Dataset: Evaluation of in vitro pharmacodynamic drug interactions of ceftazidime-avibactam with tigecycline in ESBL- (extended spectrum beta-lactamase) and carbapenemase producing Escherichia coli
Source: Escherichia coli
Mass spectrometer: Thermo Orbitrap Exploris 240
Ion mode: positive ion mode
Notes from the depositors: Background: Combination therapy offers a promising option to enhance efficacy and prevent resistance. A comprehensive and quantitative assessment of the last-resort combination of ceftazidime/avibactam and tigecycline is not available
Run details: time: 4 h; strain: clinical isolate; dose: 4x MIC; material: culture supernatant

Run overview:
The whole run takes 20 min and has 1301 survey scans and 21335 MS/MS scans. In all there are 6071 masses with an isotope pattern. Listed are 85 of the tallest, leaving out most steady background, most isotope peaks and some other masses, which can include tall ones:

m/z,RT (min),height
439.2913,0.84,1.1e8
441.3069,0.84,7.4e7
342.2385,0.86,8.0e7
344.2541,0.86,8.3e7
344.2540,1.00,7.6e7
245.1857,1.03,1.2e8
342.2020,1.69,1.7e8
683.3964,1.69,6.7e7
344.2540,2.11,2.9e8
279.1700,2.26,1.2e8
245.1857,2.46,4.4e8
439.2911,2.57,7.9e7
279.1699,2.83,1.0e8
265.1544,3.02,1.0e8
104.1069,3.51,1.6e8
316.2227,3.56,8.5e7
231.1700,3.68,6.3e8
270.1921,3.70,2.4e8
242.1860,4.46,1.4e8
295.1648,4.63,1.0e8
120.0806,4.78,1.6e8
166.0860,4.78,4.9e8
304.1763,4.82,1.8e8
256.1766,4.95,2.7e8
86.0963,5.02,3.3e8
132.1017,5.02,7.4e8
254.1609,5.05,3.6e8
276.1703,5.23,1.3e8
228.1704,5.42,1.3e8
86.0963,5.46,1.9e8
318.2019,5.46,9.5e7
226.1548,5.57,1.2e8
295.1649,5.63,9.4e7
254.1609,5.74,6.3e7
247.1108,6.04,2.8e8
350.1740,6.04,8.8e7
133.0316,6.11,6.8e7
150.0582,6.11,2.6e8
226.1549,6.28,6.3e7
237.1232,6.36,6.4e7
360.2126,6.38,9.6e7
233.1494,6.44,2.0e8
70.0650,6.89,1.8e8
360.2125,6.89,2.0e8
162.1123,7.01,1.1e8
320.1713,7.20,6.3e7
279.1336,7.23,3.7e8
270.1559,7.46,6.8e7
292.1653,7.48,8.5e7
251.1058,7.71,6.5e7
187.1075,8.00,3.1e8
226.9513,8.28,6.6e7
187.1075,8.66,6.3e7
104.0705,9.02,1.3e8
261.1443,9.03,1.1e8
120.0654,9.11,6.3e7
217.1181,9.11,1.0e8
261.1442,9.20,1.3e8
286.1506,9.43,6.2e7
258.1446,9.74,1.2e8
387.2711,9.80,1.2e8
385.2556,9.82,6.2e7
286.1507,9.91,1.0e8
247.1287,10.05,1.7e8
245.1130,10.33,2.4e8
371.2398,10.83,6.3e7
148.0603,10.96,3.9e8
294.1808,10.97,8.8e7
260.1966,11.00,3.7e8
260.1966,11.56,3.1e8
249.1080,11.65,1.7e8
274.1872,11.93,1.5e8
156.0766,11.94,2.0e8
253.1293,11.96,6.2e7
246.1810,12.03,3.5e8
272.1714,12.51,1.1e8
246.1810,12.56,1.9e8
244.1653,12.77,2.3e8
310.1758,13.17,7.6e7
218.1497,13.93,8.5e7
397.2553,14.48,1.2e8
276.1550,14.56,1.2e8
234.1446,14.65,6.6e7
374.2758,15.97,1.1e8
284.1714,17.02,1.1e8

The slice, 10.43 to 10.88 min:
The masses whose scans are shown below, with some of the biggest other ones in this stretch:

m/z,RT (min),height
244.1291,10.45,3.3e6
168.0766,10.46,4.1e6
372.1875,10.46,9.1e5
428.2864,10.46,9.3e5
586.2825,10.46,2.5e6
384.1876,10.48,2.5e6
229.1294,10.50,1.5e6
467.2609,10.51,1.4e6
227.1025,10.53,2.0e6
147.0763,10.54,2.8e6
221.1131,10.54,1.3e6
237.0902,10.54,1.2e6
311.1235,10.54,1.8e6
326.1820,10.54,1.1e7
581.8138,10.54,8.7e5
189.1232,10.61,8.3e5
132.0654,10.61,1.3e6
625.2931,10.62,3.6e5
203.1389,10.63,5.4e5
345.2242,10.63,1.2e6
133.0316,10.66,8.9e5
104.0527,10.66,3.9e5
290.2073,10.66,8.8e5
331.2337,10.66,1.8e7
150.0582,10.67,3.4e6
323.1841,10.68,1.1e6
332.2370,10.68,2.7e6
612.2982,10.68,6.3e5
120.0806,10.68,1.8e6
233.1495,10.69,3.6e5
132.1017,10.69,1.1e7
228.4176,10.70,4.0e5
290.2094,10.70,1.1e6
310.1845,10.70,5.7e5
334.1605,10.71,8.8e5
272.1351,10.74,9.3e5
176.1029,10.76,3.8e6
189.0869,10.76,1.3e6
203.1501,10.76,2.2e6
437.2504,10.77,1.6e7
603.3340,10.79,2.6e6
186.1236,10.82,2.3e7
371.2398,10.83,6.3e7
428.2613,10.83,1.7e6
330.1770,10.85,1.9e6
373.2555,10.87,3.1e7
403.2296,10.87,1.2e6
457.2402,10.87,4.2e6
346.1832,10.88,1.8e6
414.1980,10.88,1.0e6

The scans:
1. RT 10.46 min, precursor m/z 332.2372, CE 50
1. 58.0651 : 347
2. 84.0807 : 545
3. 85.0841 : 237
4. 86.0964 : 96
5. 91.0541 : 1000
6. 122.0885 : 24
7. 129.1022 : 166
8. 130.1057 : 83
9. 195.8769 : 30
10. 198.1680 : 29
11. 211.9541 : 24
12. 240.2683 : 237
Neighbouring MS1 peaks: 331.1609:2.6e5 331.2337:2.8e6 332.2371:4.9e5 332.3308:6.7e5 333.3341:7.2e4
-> [M+H]+ of C15H30N4O4; a weak lead is Lys-Ala-Leu, CC(C)CC(NC(=O)C(C)NC(=O)C(N)CCCCN)C(=O)O or something close to it. What was isolated is the M+1 isotope of that ion. (p = 0.52) The spectrum may be mixed.

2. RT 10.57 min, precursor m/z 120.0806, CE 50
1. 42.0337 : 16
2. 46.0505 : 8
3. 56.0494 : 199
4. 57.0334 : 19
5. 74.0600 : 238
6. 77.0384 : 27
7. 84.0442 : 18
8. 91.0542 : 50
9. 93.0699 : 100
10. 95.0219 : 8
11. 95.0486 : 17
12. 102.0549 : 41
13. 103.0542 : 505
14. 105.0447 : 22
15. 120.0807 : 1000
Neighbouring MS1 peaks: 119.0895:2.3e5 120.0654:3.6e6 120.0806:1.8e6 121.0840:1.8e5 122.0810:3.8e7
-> Ion formula C8H10N+; adduct and structure open. May be an in-source fragment. (p = 1.00)

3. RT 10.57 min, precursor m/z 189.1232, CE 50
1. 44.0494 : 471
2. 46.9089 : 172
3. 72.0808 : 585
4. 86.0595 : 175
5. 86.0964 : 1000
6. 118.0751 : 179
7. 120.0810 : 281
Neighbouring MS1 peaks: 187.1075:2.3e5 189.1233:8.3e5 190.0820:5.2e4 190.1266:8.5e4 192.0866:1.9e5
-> Ion formula C8H17N2O3+; adduct and structure open. (p = 1.00) Likely class: Carboxylic acids and derivatives. May be an in-source fragment.

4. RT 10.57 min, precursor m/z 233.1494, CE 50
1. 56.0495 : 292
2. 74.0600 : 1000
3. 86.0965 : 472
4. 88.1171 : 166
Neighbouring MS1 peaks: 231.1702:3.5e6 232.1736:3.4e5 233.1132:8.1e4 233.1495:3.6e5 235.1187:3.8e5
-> Ion C10H21N2O4+, likely [M+H]+ of C10H20N2O4; structure open. (p = 0.99). Likely class: Carboxylic acids and derivatives.
Ranked candidates for C10H20N2O4 [M+H]+: Threonylleucine, CC(C)CC(NC(=O)C(N)C(C)O)C(=O)O, p=0.11 | Thr-Ile, CCC(C)C(NC(=O)C(N)C(C)O)C(=O)O, p=0.05 | not listed, p=0.84

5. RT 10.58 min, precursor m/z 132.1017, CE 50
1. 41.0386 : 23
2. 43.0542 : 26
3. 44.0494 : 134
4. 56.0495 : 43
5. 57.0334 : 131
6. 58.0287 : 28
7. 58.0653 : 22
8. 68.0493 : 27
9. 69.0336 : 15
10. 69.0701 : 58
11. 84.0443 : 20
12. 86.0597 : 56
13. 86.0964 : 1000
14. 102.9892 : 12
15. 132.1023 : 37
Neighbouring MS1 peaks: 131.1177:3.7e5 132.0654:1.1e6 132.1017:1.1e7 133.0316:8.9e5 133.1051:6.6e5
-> Level 3: C6H13NO2 | [M+H]+ | Leucine or isomer | CC(C)CC(N)C(=O)O Ambiguous: Norleucine (CCCCC(N)C(=O)O) fits too. Compound class: Carboxylic acids and derivatives.

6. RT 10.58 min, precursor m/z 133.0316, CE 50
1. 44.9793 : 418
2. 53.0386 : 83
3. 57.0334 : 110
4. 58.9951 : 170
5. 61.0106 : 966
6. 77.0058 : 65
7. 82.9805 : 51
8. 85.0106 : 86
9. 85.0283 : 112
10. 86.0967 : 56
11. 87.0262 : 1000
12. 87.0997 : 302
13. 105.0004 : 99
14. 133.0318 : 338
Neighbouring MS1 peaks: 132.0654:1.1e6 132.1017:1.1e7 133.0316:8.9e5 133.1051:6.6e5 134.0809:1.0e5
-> Ion formula C5H9O2S+; adduct and structure open. (p = 1.00)

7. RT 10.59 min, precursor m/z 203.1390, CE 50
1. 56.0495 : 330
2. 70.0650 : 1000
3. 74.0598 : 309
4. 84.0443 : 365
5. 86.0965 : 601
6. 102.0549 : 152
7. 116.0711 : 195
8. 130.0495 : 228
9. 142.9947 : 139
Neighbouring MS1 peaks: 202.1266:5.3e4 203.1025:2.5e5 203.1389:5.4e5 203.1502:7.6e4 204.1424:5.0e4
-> Ion C9H19N2O3+, likely [M+H]+ of C9H18N2O3; structure open. (p = 0.92) Likely class: Carboxylic acids and derivatives.

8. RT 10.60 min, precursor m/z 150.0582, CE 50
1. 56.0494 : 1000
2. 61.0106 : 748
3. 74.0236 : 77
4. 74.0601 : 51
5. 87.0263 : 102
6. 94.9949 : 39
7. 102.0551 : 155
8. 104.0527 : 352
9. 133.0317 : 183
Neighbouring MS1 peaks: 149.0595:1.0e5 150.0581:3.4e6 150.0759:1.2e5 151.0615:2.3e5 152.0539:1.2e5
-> C5H11NO2S, seen as [M+H]+. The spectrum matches Methionine, CSCCC(N)C(=O)O (MSI level 2). No standard was run, so an isomer is possible. Class: Organic acids and derivatives / Carboxylic acids and derivatives.

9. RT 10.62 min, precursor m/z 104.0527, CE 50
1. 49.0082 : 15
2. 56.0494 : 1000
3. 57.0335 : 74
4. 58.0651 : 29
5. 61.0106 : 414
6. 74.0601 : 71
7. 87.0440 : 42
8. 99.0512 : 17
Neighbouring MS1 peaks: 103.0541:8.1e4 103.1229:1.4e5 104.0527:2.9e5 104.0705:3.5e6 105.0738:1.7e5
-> Ion formula C4H10NS+; adduct and structure open. May be an in-source fragment. (p = 1.00)

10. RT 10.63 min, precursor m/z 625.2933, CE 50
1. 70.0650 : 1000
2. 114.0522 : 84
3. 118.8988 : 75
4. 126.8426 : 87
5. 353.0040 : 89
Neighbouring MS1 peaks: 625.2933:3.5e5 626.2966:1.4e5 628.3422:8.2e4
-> Ion C30H39ClFN10O2+; neutral C30H38ClFN10O2, RDBE 16; structure open.

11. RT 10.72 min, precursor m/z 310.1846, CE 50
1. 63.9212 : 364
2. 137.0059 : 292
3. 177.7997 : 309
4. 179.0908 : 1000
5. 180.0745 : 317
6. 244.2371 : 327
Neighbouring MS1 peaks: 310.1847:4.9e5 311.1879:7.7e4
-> Ion C12H25N5NaO3+, likely [M+Na]+ of C12H25N5O3; structure open. (p = 0.92) Likely class: Carboxylic acids and derivatives. This scan alone may not settle the call.

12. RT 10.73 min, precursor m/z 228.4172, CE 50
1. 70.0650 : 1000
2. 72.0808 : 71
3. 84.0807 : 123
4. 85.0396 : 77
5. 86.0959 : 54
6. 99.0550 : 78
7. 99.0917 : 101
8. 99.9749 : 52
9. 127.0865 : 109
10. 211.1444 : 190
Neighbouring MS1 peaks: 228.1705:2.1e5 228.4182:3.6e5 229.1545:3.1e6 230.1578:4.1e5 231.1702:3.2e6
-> Unassigned.

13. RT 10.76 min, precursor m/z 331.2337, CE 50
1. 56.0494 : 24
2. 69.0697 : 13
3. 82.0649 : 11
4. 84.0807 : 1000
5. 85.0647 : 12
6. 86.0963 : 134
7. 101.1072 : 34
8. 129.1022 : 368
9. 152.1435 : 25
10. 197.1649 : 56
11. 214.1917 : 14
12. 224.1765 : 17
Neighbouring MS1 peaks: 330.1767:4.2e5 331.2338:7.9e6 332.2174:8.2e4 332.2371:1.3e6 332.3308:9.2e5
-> [M+H]+ of C15H30N4O4; a weak lead is Lys-Ala-Leu, CC(C)CC(NC(=O)C(C)NC(=O)C(N)CCCCN)C(=O)O or something close to it. (p = 0.52) Likely class: Polypeptides.

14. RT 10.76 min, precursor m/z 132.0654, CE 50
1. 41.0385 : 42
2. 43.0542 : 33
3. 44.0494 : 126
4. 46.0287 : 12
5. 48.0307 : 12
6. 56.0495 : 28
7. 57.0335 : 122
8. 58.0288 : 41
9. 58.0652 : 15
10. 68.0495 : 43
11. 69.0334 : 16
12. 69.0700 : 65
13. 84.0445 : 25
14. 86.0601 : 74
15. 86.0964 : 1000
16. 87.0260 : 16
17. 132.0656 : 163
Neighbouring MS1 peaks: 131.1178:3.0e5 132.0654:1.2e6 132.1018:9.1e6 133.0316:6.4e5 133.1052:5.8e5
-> Ion formula C5H10NO3+; adduct and structure open. Some main peaks are unassigned, so the spectrum may be mixed. The spectrum may be mixed.

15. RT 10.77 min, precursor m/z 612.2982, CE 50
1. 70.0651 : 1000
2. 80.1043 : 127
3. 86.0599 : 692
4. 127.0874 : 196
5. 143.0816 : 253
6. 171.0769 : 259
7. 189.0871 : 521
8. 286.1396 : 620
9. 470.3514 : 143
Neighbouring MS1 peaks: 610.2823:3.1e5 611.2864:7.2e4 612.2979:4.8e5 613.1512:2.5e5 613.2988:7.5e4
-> Ion formula probably C26H42N7O10+. (p = 0.78)

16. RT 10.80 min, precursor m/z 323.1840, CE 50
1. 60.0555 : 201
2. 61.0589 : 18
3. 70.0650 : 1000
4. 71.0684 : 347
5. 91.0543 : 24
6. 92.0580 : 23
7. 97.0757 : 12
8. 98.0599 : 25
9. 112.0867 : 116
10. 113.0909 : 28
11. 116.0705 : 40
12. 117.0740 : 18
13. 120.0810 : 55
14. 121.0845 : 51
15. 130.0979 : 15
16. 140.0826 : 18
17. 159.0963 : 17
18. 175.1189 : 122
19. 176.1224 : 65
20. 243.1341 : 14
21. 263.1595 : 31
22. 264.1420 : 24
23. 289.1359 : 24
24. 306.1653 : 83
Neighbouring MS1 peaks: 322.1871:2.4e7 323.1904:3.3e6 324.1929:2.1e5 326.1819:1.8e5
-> Low-mass fragments fit 120.0810 C8H10N+, 112.0867 C5H10N3+, 70.0650 C4H8N+. Possible markers: 70.0650 (proline immonium). The spectrum may be mixed.

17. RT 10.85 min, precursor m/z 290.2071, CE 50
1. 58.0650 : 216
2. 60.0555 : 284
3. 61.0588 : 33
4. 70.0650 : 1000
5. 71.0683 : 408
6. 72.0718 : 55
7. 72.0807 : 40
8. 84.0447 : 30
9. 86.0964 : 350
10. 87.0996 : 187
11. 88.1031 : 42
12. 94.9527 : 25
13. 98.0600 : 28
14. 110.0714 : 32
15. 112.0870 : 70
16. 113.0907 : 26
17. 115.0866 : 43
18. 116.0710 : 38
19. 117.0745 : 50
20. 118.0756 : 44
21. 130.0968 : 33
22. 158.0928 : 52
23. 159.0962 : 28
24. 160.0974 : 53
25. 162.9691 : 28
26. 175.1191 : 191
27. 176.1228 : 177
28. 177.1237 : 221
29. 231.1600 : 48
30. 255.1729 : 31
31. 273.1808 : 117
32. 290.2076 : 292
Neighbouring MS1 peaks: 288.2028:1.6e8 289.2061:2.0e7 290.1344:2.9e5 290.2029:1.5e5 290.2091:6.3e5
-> Neutral losses: NH3 to 273.1808. Low-mass fragments fit 112.0870 C5H10N3+, 86.0964 C5H12N+, 70.0650 C4H8N+, 58.0650 C3H8N+. Possible markers: 86.0964 (leucine or isoleucine immonium), 70.0650 (proline immonium).

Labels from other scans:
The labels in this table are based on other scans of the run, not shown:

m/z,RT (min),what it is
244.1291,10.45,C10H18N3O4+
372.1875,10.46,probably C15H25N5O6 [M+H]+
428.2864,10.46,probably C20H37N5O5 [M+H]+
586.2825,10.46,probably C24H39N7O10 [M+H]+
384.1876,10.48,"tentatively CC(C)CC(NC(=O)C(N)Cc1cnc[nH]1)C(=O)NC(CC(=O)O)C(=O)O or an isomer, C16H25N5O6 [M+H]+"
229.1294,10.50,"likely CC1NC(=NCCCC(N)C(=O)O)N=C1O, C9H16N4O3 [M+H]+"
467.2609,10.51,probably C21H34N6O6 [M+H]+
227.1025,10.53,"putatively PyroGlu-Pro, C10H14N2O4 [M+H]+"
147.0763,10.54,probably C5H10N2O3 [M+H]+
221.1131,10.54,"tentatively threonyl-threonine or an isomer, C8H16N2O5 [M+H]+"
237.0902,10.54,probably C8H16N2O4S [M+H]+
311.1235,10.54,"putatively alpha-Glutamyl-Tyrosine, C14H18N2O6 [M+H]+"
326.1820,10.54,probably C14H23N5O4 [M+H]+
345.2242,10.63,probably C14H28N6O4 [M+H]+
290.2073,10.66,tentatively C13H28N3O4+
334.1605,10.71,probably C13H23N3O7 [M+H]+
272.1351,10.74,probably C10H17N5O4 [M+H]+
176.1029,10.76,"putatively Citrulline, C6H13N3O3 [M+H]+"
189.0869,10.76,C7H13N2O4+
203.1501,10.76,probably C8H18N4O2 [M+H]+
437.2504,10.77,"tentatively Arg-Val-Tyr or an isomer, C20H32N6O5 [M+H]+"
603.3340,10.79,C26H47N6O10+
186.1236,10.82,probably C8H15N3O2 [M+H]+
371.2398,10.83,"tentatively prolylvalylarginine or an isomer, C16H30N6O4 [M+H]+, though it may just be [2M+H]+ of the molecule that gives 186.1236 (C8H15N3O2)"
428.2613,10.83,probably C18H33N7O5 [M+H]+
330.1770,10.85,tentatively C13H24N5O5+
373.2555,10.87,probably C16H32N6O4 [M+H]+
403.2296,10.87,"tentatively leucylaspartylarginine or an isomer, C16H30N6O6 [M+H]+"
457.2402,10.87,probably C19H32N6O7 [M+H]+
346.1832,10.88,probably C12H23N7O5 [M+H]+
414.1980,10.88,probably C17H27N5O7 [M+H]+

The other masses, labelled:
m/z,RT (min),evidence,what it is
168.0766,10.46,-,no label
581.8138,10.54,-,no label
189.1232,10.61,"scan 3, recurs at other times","C8H17N2O3+ (perhaps background, or a peak's tail)"
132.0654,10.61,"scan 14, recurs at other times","probably C5H10NO3+ (the spectrum may be mixed) (perhaps background, or a peak's tail)"
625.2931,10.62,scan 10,C30H39ClFN10O2+
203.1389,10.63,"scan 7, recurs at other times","probably C9H18N2O3 [M+H]+ (perhaps background, or a peak's tail)"
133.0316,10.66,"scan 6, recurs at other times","C5H9O2S+ (perhaps background, or a peak's tail)"
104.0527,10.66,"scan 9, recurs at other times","C4H10NS+ (perhaps background, or a peak's tail)"
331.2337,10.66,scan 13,"tentatively Lys-Ala-Leu or an isomer, C15H30N4O4 [M+H]+"
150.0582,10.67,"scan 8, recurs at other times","putatively Methionine, C5H11NO2S [M+H]+ (perhaps background, or a peak's tail)"
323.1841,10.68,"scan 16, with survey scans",probably an isotope peak of 322.1870
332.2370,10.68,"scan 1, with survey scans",probably an isotope peak of 331.2337
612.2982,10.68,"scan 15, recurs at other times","tentatively C26H42N7O10+ (perhaps background, or a peak's tail)"
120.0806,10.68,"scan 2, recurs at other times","C8H10N+ (perhaps background, or a peak's tail)"
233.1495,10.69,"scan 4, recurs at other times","probably C10H20N2O4 [M+H]+ (perhaps background, or a peak's tail)"
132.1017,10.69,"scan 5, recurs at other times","tentatively Leucine or an isomer, C6H13NO2 [M+H]+ (perhaps background, or a peak's tail)"
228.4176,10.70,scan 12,no label
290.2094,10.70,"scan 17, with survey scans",probably an isotope peak of 288.2027
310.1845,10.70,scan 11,probably C12H25N5O3 [M+Na]+